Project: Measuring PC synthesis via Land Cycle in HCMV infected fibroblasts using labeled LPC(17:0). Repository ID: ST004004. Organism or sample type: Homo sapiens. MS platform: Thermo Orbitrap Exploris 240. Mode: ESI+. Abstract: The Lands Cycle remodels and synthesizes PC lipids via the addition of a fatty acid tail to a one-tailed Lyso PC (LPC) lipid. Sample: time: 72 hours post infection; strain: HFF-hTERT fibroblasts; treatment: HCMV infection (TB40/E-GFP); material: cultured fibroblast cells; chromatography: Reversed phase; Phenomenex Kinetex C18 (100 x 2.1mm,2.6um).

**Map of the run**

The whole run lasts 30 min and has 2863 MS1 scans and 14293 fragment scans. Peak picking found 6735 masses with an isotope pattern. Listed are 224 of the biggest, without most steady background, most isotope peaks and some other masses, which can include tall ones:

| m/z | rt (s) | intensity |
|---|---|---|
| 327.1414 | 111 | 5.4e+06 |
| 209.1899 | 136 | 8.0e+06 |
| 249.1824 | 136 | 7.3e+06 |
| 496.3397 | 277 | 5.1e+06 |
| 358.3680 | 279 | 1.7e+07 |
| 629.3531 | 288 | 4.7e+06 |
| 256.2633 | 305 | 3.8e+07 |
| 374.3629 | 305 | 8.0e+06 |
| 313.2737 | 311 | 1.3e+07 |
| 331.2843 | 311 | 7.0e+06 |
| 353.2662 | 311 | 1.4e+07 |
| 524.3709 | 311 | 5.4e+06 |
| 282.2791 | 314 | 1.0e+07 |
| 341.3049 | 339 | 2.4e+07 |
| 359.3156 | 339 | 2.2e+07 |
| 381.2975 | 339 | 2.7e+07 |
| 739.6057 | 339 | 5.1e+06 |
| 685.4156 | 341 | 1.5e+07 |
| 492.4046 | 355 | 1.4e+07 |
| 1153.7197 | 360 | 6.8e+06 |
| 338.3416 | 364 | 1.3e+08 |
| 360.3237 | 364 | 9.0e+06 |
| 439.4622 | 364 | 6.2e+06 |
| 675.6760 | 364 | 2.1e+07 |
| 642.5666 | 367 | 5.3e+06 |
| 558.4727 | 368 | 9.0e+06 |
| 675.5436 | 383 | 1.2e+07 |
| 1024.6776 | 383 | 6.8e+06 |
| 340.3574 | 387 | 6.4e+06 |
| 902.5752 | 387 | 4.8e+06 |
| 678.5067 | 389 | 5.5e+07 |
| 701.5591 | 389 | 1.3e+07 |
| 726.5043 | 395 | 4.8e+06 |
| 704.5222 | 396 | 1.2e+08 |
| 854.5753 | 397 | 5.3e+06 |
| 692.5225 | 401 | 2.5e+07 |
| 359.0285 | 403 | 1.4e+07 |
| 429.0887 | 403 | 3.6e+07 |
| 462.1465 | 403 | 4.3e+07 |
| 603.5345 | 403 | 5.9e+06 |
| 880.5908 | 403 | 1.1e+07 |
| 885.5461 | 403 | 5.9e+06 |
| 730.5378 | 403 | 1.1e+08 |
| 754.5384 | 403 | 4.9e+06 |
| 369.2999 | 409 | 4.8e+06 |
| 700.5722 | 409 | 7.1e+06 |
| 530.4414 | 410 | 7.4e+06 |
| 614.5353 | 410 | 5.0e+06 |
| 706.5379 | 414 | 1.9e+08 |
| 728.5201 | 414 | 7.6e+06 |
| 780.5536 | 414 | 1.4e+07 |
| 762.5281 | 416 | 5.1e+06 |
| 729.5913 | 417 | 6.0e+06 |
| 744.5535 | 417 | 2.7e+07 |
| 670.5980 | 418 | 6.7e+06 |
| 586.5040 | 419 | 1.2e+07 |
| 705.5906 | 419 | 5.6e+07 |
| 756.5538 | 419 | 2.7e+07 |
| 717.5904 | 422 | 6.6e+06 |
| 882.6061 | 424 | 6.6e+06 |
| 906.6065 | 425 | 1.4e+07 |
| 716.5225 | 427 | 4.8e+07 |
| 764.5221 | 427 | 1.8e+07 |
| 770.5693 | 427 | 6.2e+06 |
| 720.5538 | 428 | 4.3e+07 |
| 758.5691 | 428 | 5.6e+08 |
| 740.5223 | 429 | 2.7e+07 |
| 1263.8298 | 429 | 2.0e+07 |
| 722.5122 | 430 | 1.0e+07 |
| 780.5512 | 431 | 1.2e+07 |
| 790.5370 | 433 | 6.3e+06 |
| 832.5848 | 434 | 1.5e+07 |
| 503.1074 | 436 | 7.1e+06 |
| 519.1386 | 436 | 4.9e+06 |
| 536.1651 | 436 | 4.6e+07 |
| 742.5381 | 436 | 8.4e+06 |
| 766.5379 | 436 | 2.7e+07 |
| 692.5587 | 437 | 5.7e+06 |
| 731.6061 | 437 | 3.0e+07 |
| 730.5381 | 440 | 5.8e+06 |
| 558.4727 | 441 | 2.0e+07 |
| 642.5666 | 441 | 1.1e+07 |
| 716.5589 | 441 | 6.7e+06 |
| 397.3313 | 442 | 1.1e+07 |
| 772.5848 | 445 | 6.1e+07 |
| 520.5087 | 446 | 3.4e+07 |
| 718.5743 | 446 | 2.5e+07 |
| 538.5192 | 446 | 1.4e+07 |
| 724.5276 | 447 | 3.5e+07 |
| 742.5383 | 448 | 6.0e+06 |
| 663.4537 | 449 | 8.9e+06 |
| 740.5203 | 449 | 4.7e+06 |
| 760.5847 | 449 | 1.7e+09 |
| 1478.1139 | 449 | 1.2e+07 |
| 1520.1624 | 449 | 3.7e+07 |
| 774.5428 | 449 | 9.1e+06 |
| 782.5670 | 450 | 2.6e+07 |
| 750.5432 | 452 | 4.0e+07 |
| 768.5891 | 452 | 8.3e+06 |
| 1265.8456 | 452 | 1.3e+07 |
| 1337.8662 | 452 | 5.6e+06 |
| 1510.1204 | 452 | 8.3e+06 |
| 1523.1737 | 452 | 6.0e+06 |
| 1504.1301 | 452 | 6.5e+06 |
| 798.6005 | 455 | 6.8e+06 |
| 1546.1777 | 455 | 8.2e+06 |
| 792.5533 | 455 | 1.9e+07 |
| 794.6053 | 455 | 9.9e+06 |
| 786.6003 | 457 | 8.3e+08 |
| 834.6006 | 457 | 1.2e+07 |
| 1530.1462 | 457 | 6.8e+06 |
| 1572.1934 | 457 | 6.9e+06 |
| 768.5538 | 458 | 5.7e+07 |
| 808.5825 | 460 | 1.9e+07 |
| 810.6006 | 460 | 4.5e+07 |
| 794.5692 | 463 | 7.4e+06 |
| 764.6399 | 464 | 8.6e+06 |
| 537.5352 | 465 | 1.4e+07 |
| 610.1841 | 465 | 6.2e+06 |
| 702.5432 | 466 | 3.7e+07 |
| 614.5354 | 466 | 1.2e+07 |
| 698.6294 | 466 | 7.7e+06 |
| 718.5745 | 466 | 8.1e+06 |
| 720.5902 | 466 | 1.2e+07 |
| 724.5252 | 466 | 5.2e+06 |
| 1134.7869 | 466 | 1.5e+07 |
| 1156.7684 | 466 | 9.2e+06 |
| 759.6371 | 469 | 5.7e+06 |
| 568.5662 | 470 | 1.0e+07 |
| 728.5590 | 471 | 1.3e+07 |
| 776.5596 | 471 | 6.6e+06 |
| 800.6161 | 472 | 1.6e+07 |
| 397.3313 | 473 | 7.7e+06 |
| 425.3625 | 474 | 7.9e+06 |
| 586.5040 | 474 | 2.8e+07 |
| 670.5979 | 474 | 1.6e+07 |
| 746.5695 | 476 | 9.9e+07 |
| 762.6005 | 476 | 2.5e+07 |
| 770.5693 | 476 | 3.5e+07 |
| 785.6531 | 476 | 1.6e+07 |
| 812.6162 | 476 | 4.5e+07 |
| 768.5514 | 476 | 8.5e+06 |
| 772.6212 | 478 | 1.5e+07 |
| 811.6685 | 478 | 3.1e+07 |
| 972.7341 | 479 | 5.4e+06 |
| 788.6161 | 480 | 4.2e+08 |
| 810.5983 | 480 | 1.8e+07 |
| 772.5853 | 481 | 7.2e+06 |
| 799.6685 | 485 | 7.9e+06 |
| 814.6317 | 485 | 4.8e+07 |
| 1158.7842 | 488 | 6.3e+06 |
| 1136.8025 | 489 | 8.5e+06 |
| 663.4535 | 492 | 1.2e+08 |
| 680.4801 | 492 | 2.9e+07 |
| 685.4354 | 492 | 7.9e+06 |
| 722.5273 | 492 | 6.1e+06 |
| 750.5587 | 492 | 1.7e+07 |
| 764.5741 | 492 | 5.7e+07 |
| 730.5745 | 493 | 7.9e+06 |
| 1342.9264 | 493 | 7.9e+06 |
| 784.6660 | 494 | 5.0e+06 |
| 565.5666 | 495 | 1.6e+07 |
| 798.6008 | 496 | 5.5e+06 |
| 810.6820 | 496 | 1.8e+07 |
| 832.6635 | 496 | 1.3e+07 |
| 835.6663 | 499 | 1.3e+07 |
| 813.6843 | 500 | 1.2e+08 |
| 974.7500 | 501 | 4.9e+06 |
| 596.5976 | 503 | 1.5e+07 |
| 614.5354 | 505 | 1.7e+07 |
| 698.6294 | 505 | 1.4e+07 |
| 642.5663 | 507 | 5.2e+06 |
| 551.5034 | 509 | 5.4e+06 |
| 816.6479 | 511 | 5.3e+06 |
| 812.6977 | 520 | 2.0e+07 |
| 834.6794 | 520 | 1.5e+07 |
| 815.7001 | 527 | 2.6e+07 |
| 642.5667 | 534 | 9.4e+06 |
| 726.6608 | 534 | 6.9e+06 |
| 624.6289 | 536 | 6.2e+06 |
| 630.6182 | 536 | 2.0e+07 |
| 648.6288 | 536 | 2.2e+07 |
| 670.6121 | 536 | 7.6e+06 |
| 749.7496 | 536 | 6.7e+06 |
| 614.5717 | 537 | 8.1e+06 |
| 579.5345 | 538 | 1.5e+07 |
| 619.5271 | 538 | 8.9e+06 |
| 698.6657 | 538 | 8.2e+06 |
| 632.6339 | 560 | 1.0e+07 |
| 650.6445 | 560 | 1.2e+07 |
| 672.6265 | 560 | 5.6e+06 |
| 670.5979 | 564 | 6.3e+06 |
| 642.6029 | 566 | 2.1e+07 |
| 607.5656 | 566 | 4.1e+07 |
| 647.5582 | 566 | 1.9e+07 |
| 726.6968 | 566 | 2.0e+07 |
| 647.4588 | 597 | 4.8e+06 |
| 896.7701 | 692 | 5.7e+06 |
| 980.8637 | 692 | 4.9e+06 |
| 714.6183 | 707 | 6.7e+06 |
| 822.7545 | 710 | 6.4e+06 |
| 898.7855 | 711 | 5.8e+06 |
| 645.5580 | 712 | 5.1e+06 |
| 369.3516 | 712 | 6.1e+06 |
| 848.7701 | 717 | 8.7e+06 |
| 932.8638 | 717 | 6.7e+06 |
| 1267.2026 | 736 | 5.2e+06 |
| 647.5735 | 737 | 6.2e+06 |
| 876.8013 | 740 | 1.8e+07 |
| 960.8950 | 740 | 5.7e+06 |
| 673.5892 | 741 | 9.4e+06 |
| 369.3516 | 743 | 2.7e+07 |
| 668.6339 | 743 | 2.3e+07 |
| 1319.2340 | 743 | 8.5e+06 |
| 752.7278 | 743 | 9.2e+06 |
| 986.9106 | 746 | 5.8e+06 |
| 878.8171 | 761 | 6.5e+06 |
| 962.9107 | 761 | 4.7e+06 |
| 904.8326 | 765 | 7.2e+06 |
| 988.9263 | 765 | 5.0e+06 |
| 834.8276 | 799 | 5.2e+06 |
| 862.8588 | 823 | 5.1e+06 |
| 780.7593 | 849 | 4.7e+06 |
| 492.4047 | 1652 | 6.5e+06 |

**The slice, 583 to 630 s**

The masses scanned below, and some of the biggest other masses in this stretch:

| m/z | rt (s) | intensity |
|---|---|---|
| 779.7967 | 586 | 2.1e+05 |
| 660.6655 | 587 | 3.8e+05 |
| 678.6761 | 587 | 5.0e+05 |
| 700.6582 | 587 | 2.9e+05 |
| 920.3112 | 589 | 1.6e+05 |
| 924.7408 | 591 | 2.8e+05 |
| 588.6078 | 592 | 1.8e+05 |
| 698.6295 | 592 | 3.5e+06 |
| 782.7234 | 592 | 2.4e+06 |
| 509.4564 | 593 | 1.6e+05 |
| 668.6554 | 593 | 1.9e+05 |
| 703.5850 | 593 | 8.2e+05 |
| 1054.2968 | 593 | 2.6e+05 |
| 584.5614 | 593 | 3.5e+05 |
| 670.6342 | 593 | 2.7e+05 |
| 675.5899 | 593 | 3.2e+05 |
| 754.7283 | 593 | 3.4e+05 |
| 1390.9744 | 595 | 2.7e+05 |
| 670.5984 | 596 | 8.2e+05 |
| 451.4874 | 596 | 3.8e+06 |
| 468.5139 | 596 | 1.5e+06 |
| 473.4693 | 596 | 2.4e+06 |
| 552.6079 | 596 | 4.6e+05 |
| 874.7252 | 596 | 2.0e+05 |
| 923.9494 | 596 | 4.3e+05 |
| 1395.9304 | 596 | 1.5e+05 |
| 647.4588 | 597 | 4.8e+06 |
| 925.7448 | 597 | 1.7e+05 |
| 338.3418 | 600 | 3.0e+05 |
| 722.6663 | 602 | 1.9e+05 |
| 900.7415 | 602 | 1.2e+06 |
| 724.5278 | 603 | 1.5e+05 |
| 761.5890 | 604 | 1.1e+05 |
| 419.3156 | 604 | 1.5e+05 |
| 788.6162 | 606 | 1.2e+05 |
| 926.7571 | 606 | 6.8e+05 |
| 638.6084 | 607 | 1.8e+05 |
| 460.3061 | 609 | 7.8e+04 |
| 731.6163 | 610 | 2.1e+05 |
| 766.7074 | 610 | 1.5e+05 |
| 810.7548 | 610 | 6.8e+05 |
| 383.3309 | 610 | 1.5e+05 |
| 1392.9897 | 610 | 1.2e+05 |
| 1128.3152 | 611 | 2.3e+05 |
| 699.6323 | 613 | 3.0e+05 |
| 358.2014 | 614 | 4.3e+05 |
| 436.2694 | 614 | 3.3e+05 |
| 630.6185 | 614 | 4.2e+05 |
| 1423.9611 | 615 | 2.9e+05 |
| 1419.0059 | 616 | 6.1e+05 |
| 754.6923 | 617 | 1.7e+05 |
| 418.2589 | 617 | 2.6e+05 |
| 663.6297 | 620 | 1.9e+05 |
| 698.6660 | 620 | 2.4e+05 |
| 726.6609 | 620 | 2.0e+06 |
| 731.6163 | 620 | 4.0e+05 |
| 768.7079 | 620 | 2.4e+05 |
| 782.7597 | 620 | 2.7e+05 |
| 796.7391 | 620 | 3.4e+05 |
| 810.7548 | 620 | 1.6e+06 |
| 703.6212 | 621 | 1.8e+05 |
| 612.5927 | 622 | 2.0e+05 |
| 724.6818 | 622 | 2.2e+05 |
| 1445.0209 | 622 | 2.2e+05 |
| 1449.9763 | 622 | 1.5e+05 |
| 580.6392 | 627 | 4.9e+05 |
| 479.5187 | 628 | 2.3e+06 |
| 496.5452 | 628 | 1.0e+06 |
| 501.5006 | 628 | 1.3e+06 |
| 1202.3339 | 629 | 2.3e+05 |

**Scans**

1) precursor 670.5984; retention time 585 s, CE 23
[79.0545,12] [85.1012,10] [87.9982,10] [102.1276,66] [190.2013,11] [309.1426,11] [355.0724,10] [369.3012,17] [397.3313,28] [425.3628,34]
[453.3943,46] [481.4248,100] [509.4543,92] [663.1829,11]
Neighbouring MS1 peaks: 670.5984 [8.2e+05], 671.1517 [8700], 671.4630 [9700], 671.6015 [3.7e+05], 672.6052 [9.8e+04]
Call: Fragment formulas: 481.4248 C30H57O4+, 453.3943 C28H53O4+, 425.3628 C26H49O4+, 397.3313 C24H45O4+. Ion formula C40H80NO6+; adduct and structure open. Likely class: Glycerolipids.

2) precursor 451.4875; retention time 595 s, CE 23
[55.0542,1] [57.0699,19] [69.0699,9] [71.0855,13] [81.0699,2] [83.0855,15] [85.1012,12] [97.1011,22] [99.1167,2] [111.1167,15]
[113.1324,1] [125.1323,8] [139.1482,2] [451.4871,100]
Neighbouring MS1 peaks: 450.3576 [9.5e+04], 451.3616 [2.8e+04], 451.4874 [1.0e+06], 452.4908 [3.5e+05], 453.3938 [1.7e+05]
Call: Ion formula C31H63O+; adduct and structure open.

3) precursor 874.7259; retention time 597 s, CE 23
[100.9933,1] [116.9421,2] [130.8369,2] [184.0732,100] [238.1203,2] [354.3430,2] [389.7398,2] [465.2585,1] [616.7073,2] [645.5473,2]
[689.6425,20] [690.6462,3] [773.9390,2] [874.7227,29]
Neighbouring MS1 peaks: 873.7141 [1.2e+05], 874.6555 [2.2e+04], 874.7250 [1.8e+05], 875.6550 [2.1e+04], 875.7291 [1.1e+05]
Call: Fragment formulas: 689.6425 C45H85O4+, 184.0732 C5H15NO4P+. phosphatidylcholine; PC 42:0; C50H100NO8P; [M+H]+.

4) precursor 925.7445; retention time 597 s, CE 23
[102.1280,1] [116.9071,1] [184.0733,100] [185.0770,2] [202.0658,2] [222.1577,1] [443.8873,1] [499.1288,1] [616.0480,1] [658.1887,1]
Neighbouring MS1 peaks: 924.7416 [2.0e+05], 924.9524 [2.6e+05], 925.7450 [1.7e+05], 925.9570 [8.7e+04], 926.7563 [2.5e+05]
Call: A weak lead: PC 46:3, C54H102NO8P, [M+H]+. What was isolated is the M+1 isotope of that ion.

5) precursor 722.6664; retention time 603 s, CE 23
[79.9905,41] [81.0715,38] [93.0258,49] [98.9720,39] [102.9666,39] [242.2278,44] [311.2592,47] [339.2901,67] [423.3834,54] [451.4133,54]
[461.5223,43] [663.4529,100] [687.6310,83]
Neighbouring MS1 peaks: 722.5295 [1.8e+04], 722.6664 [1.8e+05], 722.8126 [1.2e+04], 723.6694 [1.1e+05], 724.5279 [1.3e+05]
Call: Assigned ions: 451.4133 C29H55O3+, 339.2901 C21H39O3+. Fragments are those of a diacylglycerol. Mass fits DG 42:2, C45H84O5, as [M+NH4]+.

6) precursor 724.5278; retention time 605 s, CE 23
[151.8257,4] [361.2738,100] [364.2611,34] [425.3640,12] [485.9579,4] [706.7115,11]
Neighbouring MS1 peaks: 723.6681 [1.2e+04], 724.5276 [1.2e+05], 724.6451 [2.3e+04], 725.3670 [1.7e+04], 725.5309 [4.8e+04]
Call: Fragment formulas: 364.2611 C18H39NO4P+, 361.2738 C23H37O3+. Best ion formula, uncertain: C41H75NO7P+. Likely class: Glycerophospholipids.

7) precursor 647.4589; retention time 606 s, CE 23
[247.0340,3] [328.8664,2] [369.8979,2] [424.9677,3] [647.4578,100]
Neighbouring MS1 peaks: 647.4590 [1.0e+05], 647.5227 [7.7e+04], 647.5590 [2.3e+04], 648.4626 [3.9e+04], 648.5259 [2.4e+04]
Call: Best ion formula, uncertain: C42H64O3P+. This scan alone may not settle the call.

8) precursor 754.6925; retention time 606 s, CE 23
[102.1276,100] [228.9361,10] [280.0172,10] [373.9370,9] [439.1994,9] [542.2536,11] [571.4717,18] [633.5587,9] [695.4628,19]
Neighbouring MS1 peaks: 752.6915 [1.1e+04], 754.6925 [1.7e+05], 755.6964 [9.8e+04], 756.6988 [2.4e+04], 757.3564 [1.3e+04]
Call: Best ion formula, uncertain: C46H92NO6+. This scan alone may not settle the call.

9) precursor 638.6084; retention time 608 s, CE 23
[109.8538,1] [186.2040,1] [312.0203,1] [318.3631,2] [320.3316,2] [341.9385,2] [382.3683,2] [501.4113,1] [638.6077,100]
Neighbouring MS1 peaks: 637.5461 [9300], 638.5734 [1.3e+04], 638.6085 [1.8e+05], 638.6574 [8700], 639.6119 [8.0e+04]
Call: Peaks explained: 382.3683 C24H48NO2+, 320.3316 C22H42N+. Best ion formula, uncertain: C40H80NO4+.

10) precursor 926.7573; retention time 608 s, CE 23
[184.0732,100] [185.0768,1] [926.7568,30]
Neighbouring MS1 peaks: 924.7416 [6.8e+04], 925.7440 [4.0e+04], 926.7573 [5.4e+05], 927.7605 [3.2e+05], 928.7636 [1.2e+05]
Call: Probably PC 46:2, C54H104NO8P, as [M+H]+.

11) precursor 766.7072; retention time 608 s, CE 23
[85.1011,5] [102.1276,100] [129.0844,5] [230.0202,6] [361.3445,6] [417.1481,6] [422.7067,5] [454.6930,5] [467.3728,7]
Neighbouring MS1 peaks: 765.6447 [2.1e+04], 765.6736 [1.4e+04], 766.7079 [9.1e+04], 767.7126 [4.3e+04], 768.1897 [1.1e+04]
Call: No annotation.

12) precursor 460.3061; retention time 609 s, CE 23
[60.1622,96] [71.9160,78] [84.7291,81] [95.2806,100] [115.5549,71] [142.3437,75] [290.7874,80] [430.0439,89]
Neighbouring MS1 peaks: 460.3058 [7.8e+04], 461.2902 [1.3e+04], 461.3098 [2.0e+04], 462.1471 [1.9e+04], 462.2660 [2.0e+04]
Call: Best ion formula, uncertain: C27H42NO5+. This ion alone may not settle the call. Some main peaks are unassigned, so the spectrum may be mixed.

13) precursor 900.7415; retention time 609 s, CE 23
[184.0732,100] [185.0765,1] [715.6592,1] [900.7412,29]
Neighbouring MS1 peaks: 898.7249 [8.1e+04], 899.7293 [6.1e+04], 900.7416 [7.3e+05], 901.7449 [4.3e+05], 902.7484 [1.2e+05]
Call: [M+H]+ of PC 44:1, C52H102NO8P.

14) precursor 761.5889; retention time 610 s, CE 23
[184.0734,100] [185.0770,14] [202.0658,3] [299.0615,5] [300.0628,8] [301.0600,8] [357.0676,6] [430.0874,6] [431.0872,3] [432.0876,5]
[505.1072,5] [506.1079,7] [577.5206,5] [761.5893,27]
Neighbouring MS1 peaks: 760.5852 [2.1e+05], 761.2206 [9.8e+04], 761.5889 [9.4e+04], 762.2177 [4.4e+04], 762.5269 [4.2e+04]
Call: [M+H]+ of PC 34:1, C42H82NO8P. What was isolated is the M+1 isotope of that ion. The spectrum may be mixed.

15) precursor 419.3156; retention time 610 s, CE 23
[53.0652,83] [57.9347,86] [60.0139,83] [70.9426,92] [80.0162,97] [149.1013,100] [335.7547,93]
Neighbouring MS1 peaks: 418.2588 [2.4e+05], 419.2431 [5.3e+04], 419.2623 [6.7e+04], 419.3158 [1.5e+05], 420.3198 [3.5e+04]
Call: Best ion formula, uncertain: C26H43O4+. This scan alone may not settle the call. Some main peaks are unassigned, so the spectrum may be mixed.

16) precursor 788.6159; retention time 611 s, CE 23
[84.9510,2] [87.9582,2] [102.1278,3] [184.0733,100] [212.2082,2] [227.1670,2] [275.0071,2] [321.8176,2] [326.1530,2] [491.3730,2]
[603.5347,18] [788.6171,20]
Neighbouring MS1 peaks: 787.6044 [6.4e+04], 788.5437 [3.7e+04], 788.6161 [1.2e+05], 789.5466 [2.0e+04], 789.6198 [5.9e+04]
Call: Fragments: 603.5347 C39H71O4+, 184.0733 C5H15NO4P+. Fragments are those of a phosphatidylcholine. Mass fits PC 36:1, C44H86NO8P, as [M+H]+. Sum composition; the individual chains are not resolved.

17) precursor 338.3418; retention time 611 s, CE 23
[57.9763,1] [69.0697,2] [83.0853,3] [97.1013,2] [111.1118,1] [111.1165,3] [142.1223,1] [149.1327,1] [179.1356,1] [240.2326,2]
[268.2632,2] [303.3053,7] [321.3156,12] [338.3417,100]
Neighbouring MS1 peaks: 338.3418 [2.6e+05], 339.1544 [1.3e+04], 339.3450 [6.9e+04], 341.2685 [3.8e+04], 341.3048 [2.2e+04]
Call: Mass differences fit NH3 to 321.3156, H2O + NH3 to 303.3053. Probably FA 22:1 amide, C22H43NO, as [M+H]+.

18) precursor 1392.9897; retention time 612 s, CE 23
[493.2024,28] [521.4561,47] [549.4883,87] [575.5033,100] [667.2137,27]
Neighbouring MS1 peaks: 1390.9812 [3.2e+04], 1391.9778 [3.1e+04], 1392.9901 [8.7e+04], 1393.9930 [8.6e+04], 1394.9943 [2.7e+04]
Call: Best ion formula, uncertain: C75H144NO17P2+. Some main peaks are unassigned, so the spectrum may be mixed.

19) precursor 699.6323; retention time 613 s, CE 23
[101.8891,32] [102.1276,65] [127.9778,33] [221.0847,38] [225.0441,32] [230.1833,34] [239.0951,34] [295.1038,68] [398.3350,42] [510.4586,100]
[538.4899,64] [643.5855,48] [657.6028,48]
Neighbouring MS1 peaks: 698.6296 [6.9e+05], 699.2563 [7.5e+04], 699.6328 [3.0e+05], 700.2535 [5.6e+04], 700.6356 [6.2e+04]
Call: Ion formula C42H84NO6+; adduct and structure open. What was isolated is the M+1 isotope of that ion.

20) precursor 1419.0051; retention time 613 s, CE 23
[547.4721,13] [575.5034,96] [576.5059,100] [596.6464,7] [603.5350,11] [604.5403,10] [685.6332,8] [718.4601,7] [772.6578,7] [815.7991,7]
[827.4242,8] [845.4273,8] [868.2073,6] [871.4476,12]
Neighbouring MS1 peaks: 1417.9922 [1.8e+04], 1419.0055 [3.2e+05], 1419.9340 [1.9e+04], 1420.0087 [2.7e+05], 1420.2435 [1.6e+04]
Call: Best ion formula, uncertain: C77H146NO17P2+. Some main peaks are unassigned, so the spectrum may be mixed.

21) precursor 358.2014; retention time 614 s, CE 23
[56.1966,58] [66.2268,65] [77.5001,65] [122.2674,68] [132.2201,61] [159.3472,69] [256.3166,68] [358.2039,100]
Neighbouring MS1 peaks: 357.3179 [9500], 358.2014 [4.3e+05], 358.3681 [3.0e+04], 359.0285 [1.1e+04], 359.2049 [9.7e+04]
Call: Best ion formula, uncertain: C21H28NO4+. This scan alone may not settle the call.

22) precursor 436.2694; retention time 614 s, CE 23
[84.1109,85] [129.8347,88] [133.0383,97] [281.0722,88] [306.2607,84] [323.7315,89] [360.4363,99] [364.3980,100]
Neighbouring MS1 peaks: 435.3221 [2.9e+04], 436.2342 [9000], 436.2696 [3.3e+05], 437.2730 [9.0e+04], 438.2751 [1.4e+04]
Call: Best ion formula, uncertain: C24H38NO6+. This scan alone may not settle the call. Some main peaks are unassigned, so the spectrum may be mixed.

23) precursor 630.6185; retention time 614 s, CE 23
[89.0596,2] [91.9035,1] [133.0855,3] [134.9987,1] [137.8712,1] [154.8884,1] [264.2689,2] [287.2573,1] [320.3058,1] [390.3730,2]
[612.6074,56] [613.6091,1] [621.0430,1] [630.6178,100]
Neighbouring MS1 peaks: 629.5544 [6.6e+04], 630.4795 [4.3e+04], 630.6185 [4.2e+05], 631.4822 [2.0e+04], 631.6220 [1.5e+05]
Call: Mass differences fit H2O to 612.6074. Formula candidates: C42H80NO2+, score 0.95. Assuming C42H80NO2+: fragments: 612.6074 C42H78NO+, 264.2689 C18H34N+.

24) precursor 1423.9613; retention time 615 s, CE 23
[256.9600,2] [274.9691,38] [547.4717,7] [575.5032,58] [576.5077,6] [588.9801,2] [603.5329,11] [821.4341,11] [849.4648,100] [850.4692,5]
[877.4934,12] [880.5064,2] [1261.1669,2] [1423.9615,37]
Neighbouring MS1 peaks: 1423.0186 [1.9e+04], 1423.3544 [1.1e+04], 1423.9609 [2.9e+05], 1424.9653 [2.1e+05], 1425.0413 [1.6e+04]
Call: Best ion formula, uncertain: C77H142NaO17P2+. Some main peaks are unassigned, so the spectrum may be mixed.

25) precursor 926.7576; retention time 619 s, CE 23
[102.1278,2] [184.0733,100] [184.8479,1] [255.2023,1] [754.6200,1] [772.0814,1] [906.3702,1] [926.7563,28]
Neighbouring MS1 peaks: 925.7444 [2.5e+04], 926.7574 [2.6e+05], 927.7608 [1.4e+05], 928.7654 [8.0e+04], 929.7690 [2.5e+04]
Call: Fragments are those of a phosphatidylcholine. Mass fits PC 46:2, C54H104NO8P, as [M+H]+. Sum composition; the individual chains are not resolved.

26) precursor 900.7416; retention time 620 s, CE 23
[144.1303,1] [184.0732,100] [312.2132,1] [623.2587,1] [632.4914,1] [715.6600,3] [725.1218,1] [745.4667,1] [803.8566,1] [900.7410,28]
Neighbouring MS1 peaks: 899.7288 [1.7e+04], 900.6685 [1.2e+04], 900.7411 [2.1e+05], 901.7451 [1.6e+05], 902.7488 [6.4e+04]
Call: phosphatidylcholine; PC 44:1; C52H102NO8P; [M+H]+.

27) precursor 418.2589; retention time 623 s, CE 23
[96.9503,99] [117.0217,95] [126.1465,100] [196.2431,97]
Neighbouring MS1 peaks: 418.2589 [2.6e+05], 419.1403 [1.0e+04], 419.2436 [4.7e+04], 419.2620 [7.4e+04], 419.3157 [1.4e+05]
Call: Best ion formula, uncertain: C24H36NO5+. This ion alone may not settle the call. Some main peaks are unassigned, so the spectrum may be mixed.

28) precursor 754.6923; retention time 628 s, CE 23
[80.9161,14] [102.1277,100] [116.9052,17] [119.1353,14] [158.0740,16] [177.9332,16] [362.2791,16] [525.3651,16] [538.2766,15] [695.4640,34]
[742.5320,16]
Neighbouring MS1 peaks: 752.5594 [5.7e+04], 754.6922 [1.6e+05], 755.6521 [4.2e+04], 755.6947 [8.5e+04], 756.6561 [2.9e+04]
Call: Best ion formula, uncertain: C46H92NO6+.

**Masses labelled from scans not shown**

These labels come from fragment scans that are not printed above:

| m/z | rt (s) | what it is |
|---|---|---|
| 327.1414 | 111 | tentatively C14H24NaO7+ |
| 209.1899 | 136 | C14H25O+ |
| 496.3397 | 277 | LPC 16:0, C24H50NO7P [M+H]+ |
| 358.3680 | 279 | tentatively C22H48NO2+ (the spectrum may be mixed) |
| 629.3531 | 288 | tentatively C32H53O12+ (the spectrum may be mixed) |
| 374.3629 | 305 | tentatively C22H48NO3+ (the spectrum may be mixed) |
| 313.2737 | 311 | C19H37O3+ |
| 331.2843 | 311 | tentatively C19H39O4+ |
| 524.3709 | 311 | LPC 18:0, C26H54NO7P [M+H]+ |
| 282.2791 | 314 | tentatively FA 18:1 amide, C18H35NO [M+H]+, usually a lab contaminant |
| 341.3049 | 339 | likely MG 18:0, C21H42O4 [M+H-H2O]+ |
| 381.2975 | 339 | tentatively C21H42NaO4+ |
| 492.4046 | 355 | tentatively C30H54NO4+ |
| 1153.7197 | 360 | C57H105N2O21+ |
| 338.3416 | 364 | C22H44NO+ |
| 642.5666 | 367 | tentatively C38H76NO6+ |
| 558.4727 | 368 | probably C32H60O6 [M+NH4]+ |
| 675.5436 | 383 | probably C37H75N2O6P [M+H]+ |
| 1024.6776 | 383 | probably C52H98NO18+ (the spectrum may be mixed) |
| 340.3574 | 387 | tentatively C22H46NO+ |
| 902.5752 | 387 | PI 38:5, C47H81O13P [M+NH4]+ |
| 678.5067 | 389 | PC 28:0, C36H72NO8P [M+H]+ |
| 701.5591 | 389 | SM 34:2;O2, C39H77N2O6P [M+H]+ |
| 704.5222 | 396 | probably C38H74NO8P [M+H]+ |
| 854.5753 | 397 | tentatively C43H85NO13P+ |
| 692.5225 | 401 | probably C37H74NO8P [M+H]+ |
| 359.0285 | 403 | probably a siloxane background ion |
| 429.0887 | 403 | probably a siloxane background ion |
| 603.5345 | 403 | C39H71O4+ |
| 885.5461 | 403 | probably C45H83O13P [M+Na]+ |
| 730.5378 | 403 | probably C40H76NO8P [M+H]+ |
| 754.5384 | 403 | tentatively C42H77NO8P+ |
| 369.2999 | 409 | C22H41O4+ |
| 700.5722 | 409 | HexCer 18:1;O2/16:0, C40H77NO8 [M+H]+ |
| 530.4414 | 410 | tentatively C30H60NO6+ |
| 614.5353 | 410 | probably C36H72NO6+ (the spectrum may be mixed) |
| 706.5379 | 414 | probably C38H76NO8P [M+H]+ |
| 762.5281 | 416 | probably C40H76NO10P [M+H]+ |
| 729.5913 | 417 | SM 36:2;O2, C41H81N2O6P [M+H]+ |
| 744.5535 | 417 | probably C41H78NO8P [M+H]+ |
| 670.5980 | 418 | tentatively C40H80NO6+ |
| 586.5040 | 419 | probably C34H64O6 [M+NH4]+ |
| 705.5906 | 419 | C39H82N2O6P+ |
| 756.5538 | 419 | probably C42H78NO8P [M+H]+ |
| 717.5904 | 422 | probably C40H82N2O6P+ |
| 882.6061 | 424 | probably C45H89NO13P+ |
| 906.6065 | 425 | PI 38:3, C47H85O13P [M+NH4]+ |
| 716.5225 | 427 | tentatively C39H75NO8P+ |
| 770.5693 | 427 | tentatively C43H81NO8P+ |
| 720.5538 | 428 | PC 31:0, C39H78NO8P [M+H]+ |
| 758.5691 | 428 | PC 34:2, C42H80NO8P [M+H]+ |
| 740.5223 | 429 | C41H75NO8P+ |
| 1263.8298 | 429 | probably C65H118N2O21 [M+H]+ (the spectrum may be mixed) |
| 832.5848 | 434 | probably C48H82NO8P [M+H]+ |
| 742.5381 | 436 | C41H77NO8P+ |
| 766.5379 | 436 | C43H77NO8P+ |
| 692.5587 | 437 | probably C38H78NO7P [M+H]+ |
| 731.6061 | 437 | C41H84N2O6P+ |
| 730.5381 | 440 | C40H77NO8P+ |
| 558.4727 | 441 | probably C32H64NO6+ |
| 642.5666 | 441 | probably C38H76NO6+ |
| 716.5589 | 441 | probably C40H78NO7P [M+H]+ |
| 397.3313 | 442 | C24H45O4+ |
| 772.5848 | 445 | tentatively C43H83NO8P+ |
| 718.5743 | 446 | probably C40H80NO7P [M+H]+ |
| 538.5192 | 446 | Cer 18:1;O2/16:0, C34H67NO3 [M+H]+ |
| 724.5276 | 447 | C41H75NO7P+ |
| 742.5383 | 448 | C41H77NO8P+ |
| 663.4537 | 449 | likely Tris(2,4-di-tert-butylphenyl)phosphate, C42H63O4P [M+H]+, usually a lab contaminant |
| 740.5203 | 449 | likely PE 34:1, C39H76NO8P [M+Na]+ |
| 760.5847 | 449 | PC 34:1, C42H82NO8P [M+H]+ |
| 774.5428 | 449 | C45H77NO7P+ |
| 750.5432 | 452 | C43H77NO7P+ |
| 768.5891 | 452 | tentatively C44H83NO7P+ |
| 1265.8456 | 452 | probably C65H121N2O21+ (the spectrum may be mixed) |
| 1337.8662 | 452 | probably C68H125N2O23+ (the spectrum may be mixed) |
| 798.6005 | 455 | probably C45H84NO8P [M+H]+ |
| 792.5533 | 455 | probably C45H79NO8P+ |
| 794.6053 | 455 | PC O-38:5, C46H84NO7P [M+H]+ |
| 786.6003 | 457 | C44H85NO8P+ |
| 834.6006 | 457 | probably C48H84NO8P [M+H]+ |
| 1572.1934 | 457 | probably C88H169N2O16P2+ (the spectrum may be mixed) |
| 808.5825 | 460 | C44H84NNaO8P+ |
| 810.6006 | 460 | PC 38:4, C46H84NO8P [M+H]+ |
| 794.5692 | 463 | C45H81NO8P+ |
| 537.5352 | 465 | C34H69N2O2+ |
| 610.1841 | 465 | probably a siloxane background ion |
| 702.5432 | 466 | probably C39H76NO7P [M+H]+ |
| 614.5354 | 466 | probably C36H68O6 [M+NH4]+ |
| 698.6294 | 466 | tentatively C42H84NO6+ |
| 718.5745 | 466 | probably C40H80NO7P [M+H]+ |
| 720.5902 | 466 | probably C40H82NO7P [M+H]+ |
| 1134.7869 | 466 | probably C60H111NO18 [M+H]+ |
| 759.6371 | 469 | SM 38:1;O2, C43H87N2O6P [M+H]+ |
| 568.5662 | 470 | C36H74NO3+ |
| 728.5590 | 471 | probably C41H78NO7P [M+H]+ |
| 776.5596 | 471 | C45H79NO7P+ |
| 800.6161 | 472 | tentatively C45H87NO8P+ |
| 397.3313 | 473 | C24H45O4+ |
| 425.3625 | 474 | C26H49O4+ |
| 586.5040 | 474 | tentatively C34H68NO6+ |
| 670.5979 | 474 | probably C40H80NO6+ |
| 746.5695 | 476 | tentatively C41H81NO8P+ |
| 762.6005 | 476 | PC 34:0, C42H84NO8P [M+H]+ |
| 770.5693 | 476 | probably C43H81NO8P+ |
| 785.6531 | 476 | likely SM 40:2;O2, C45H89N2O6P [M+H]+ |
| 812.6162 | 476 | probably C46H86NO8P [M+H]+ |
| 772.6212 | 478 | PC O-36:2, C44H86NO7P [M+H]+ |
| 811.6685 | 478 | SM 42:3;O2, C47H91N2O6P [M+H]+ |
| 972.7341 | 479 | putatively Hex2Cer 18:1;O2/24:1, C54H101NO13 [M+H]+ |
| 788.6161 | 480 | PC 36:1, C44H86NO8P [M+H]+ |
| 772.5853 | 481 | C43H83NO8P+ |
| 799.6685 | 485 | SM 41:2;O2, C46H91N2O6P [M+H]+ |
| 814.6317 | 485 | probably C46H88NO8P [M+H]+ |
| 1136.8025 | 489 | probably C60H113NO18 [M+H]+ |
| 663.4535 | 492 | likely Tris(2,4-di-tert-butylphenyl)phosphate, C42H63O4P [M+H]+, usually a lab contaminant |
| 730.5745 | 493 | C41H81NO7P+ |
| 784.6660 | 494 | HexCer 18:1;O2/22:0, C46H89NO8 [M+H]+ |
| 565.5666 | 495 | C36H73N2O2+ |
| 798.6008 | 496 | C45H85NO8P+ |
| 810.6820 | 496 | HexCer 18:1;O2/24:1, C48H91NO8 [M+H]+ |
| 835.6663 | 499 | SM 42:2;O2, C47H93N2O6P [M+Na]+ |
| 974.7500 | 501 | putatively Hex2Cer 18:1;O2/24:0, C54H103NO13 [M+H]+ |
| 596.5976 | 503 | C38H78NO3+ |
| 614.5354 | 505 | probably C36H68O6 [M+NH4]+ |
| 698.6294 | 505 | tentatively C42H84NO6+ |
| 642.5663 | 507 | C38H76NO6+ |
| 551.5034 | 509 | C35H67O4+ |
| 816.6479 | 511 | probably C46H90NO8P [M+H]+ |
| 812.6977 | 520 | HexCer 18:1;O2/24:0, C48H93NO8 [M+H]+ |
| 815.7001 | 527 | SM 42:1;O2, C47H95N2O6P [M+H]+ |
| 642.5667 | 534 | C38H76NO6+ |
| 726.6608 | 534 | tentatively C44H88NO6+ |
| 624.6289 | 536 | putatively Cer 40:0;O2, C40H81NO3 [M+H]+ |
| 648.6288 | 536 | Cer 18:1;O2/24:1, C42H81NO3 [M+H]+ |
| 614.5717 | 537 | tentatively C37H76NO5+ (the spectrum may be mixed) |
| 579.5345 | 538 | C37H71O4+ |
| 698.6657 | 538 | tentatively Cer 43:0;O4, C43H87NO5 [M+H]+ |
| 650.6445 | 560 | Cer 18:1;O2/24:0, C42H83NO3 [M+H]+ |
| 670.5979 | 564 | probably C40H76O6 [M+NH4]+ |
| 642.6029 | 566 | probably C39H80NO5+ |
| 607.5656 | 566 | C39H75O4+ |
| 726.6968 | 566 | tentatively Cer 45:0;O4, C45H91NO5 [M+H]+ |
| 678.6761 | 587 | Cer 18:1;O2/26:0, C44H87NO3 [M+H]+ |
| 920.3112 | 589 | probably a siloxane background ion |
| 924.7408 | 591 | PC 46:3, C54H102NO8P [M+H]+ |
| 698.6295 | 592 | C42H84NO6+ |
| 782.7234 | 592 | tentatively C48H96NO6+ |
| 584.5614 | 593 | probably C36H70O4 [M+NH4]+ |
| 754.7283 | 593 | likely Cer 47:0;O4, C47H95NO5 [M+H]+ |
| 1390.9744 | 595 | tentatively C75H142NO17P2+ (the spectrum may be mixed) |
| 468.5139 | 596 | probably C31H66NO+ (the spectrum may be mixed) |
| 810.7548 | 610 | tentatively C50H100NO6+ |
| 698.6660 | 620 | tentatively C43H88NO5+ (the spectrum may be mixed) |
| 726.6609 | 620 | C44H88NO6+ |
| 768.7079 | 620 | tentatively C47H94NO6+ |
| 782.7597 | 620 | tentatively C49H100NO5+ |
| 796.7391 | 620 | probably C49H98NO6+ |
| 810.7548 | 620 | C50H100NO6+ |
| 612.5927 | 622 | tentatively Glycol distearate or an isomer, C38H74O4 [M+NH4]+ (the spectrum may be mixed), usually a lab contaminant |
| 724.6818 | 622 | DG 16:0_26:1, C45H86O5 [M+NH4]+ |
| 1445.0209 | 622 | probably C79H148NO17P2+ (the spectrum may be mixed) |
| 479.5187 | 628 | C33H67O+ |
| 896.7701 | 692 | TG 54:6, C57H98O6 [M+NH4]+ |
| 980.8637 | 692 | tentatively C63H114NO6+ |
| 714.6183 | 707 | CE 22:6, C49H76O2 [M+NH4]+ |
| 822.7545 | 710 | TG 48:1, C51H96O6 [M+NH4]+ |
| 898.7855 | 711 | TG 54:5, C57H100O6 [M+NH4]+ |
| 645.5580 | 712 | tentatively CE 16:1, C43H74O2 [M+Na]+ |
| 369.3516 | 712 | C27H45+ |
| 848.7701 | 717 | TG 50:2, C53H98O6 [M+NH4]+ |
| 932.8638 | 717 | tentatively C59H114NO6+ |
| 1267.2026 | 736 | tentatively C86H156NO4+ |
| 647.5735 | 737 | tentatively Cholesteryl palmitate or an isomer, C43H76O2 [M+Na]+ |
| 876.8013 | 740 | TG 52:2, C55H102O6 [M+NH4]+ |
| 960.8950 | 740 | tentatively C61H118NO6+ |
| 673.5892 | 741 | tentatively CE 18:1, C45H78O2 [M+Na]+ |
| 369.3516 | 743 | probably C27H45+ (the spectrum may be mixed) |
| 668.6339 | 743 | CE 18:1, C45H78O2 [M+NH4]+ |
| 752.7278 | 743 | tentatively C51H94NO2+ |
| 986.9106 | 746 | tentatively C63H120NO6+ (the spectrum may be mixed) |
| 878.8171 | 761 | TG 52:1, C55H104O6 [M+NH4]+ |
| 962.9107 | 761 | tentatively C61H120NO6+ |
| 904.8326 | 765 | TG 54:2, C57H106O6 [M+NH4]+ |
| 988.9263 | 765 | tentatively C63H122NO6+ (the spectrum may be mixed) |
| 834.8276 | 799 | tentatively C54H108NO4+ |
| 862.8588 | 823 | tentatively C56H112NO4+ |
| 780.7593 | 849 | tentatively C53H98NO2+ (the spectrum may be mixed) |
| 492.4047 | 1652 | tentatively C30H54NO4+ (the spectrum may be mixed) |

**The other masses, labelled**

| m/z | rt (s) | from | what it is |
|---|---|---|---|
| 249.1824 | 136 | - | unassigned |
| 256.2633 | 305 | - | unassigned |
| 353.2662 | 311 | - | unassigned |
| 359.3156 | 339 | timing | probably [M+H]+ of the molecule that gives 381.2975 (tentatively C21H42O4) |
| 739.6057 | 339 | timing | probably [2M+Na]+ of the molecule that gives 341.3049 (likely MG 18:0) |
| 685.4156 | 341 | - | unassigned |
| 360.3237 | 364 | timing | probably [M+Na]+ of the molecule that gives 338.3416 (C22H43NO) |
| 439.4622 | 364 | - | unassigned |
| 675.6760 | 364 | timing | probably [2M+H]+ of the molecule that gives 338.3416 (C22H43NO) |
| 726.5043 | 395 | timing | probably [M+Na]+ of the molecule that gives 704.5222 (C38H74NO8P) |
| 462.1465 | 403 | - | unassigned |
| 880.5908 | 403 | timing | probably [M+NH4]+ of the molecule that gives 885.5461 (C45H83O13P) |
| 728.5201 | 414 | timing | probably [M+Na]+ of the molecule that gives 706.5379 (C38H76NO8P) |
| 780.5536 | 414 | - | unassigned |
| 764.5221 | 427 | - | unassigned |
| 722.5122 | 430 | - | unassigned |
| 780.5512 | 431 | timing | probably [M+Na]+ of the molecule that gives 758.5691 (PC 34:2) |
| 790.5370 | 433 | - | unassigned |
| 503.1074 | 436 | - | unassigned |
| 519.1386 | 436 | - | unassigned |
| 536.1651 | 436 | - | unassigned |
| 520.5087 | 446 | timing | probably [M+H-H2O]+ of the molecule that gives 538.5192 (Cer 18:1;O2/16:0) |
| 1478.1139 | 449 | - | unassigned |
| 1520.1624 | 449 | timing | probably [2M+H]+ of the molecule that gives 760.5847 (PC 34:1) |
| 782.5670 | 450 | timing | probably [M+Na]+ of the molecule that gives 760.5847 (PC 34:1) |
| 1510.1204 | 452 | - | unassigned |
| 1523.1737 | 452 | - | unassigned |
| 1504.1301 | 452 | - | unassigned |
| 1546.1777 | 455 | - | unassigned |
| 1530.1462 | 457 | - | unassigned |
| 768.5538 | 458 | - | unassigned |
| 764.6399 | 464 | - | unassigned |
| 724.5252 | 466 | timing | probably [M+Na]+ of the molecule that gives 702.5432 (C39H76NO7P) |
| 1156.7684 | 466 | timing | probably [M+Na]+ of the molecule that gives 1134.7869 (C60H111NO18) |
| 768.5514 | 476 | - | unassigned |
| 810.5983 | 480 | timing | probably [M+Na]+ of the molecule that gives 788.6161 (PC 36:1) |
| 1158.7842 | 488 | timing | probably [M+Na]+ of the molecule that gives 1136.8025 (C60H113NO18) |
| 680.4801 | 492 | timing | probably [M+NH4]+ of the molecule that gives 663.4535 (likely Tris(2,4-di-tert-butylphenyl)phosphate), usually a lab contaminant |
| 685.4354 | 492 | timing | probably [M+Na]+ of the molecule that gives 663.4535 (likely Tris(2,4-di-tert-butylphenyl)phosphate), usually a lab contaminant |
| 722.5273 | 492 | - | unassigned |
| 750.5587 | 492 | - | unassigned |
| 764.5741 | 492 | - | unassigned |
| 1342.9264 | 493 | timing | probably [2M+NH4]+ of the molecule that gives 663.4535 (likely Tris(2,4-di-tert-butylphenyl)phosphate), usually a lab contaminant |
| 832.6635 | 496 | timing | probably [M+Na]+ of the molecule that gives 810.6820 (HexCer 18:1;O2/24:1) |
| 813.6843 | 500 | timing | probably [M+H]+ of the molecule that gives 835.6663 (SM 42:2;O2) |
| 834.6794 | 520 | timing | probably [M+Na]+ of the molecule that gives 812.6977 (HexCer 18:1;O2/24:0) |
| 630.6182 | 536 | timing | probably [M+H-H2O]+ of the molecule that gives 648.6288 (Cer 18:1;O2/24:1) |
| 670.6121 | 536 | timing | probably [M+Na]+ of the molecule that gives 648.6288 (Cer 18:1;O2/24:1) |
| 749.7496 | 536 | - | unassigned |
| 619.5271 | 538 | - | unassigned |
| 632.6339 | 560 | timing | probably [M+H-H2O]+ of the molecule that gives 650.6445 (Cer 18:1;O2/24:0) |
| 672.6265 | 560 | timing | probably [M+Na]+ of the molecule that gives 650.6445 (Cer 18:1;O2/24:0) |
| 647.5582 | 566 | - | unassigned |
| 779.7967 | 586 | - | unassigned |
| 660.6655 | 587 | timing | probably [M+H-H2O]+ of the molecule that gives 678.6761 (Cer 18:1;O2/26:0) |
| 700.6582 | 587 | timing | probably [M+Na]+ of the molecule that gives 678.6761 (Cer 18:1;O2/26:0) |
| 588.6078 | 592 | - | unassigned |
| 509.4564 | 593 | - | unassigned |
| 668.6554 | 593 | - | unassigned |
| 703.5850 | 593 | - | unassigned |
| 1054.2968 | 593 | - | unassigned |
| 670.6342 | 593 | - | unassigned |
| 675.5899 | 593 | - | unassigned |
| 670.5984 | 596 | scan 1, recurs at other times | C40H80NO6+ (perhaps background, or a peak's tail) |
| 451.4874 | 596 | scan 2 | C31H63O+, which with 473.4693 and 923.9494 fits [M+H]+ of C31H62O |
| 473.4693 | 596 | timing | probably [M+Na]+ of the molecule that gives 451.4874 (C31H62O) |
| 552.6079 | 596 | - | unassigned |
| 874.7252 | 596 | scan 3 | PC 42:0, C50H100NO8P [M+H]+ |
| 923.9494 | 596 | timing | probably [2M+Na]+ of the molecule that gives 451.4874 (C31H62O) |
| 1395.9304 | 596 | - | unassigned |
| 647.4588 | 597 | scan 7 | tentatively C42H64O3P+ |
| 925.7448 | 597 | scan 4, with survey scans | probably an isotope peak of 924.7408 |
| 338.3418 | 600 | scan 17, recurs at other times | likely FA 22:1 amide, C22H43NO [M+H]+, usually a lab contaminant (perhaps background, or a peak's tail) |
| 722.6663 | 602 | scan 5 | DG 42:2, C45H84O5 [M+NH4]+ |
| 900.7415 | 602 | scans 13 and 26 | PC 44:1, C52H102NO8P [M+H]+ |
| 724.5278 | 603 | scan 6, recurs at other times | tentatively C41H75NO7P+ (perhaps background, or a peak's tail) |
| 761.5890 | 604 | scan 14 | perhaps an isotope peak of C42H83NO8P+ |
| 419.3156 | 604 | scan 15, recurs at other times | tentatively C26H43O4+ (the spectrum may be mixed) (perhaps background, or a peak's tail) |
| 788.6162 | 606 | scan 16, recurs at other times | PC 36:1, C44H86NO8P [M+H]+ (perhaps background, or a peak's tail) |
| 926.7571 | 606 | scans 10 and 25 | likely PC 46:2, C54H104NO8P [M+H]+ |
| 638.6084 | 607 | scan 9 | tentatively C40H80NO4+ |
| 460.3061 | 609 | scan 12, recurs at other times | tentatively C27H42NO5+ (the spectrum may be mixed) (perhaps background, or a peak's tail) |
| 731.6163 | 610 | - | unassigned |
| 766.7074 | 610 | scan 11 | unassigned |
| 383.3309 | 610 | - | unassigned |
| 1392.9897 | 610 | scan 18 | tentatively C75H144NO17P2+ (the spectrum may be mixed) |
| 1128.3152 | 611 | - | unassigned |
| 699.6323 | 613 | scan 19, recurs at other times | perhaps an isotope peak of C42H84NO6+ (perhaps background, or a peak's tail) |
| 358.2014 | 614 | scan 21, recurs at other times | tentatively C21H28NO4+ (perhaps background, or a peak's tail) |
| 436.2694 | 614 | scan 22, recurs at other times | tentatively C24H38NO6+ (the spectrum may be mixed) (perhaps background, or a peak's tail) |
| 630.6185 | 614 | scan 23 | unassigned |
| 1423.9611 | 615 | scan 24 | tentatively C77H142NaO17P2+ (the spectrum may be mixed) |
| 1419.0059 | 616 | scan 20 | tentatively C77H146NO17P2+ (the spectrum may be mixed) |
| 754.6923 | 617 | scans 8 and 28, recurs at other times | tentatively C46H92NO6+ (perhaps background, or a peak's tail) |
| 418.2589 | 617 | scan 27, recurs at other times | tentatively C24H36NO5+ (the spectrum may be mixed) (perhaps background, or a peak's tail) |
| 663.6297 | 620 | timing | probably [M+H-H2O]+ of the molecule that gives 698.6660 (tentatively C43H84O5) |
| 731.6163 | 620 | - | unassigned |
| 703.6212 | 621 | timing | probably [M+Na]+ of the molecule that gives 698.6660 (tentatively C43H84O5) |
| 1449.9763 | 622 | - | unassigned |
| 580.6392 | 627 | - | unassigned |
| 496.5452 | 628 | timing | probably [M+NH4]+ of the molecule that gives 479.5187 (C33H66O) |
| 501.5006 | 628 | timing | probably [M+Na]+ of the molecule that gives 479.5187 (C33H66O) |
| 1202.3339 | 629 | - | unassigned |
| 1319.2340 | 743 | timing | probably [2M+NH4]+ of the molecule that gives 668.6339 (CE 18:1) |

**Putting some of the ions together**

- At 339 s, 2 masses probably come from one molecule, likely MG 18:0 (C21H42O4): 341.3049 [M+H-H2O]+ and 739.6057 [2M+Na]+.
- At 339 s, 2 masses probably come from one molecule, C21H42O4: 381.2975 [M+Na]+ and 359.3156 [M+H]+.
- At 364 s, 3 masses probably come from one molecule, C22H43NO: 338.3416 [M+H]+, 360.3237 [M+Na]+ and 675.6760 [2M+H]+.
- At 396 s, 2 masses probably come from one molecule, C38H74NO8P: 704.5222 [M+H]+ and 726.5043 [M+Na]+.
- At 403 s, 2 masses probably come from one molecule, C45H83O13P: 885.5461 [M+Na]+ and 880.5908 [M+NH4]+.
- At 414 s, 2 masses probably come from one molecule, C38H76NO8P: 706.5379 [M+H]+ and 728.5201 [M+Na]+.
- At 428 s, 2 masses probably come from one molecule, PC 34:2 (C42H80NO8P): 758.5691 [M+H]+ and 780.5512 [M+Na]+.
- At 446 s, 2 masses probably come from one molecule, Cer 18:1;O2/16:0 (C34H67NO3): 538.5192 [M+H]+ and 520.5087 [M+H-H2O]+.
- At 449 s, 3 masses probably come from one molecule, PC 34:1 (C42H82NO8P): 760.5847 [M+H]+, 782.5670 [M+Na]+ and 1520.1624 [2M+H]+.
- At 466 s, 2 masses probably come from one molecule, C39H76NO7P: 702.5432 [M+H]+ and 724.5252 [M+Na]+.
- At 466 s, 2 masses probably come from one molecule, C60H111NO18: 1134.7869 [M+H]+ and 1156.7684 [M+Na]+.
- At 480 s, 2 masses probably come from one molecule, PC 36:1 (C44H86NO8P): 788.6161 [M+H]+ and 810.5983 [M+Na]+.
- At 489 s, 2 masses probably come from one molecule, C60H113NO18: 1136.8025 [M+H]+ and 1158.7842 [M+Na]+.
- At 492 s, 4 masses probably come from one molecule, likely Tris(2,4-di-tert-butylphenyl)phosphate (C42H63O4P), usually a lab contaminant: 663.4535 [M+H]+, 685.4354 [M+Na]+, 680.4801 [M+NH4]+ and 1342.9264 [2M+NH4]+.
- At 496 s, 2 masses probably come from one molecule, HexCer 18:1;O2/24:1 (C48H91NO8): 810.6820 [M+H]+ and 832.6635 [M+Na]+.
- At 499 s, 2 masses probably come from one molecule, SM 42:2;O2 (C47H93N2O6P): 835.6663 [M+Na]+ and 813.6843 [M+H]+.
- At 520 s, 2 masses probably come from one molecule, HexCer 18:1;O2/24:0 (C48H93NO8): 812.6977 [M+H]+ and 834.6794 [M+Na]+.
- At 536 s, 3 masses probably come from one molecule, Cer 18:1;O2/24:1 (C42H81NO3): 648.6288 [M+H]+, 670.6121 [M+Na]+ and 630.6182 [M+H-H2O]+.
- At 560 s, 3 masses probably come from one molecule, Cer 18:1;O2/24:0 (C42H83NO3): 650.6445 [M+H]+, 672.6265 [M+Na]+ and 632.6339 [M+H-H2O]+.
- At 587 s, 3 masses probably come from one molecule, Cer 18:1;O2/26:0 (C44H87NO3): 678.6761 [M+H]+, 700.6582 [M+Na]+ and 660.6655 [M+H-H2O]+.
- At 596 s, 3 masses probably come from one molecule, C31H62O: 451.4874 [M+H]+, 473.4693 [M+Na]+ and 923.9494 [2M+Na]+.
- At 620 s, 3 masses probably come from one molecule, C43H84O5: 698.6660 [M+NH4]+, 703.6212 [M+Na]+ and 663.6297 [M+H-H2O]+.
- At 628 s, 3 masses probably come from one molecule, C33H66O: 479.5187 [M+H]+, 501.5006 [M+Na]+ and 496.5452 [M+NH4]+.
- At 743 s, 2 masses probably come from one molecule, CE 18:1 (C45H78O2): 668.6339 [M+NH4]+ and 1319.2340 [2M+NH4]+.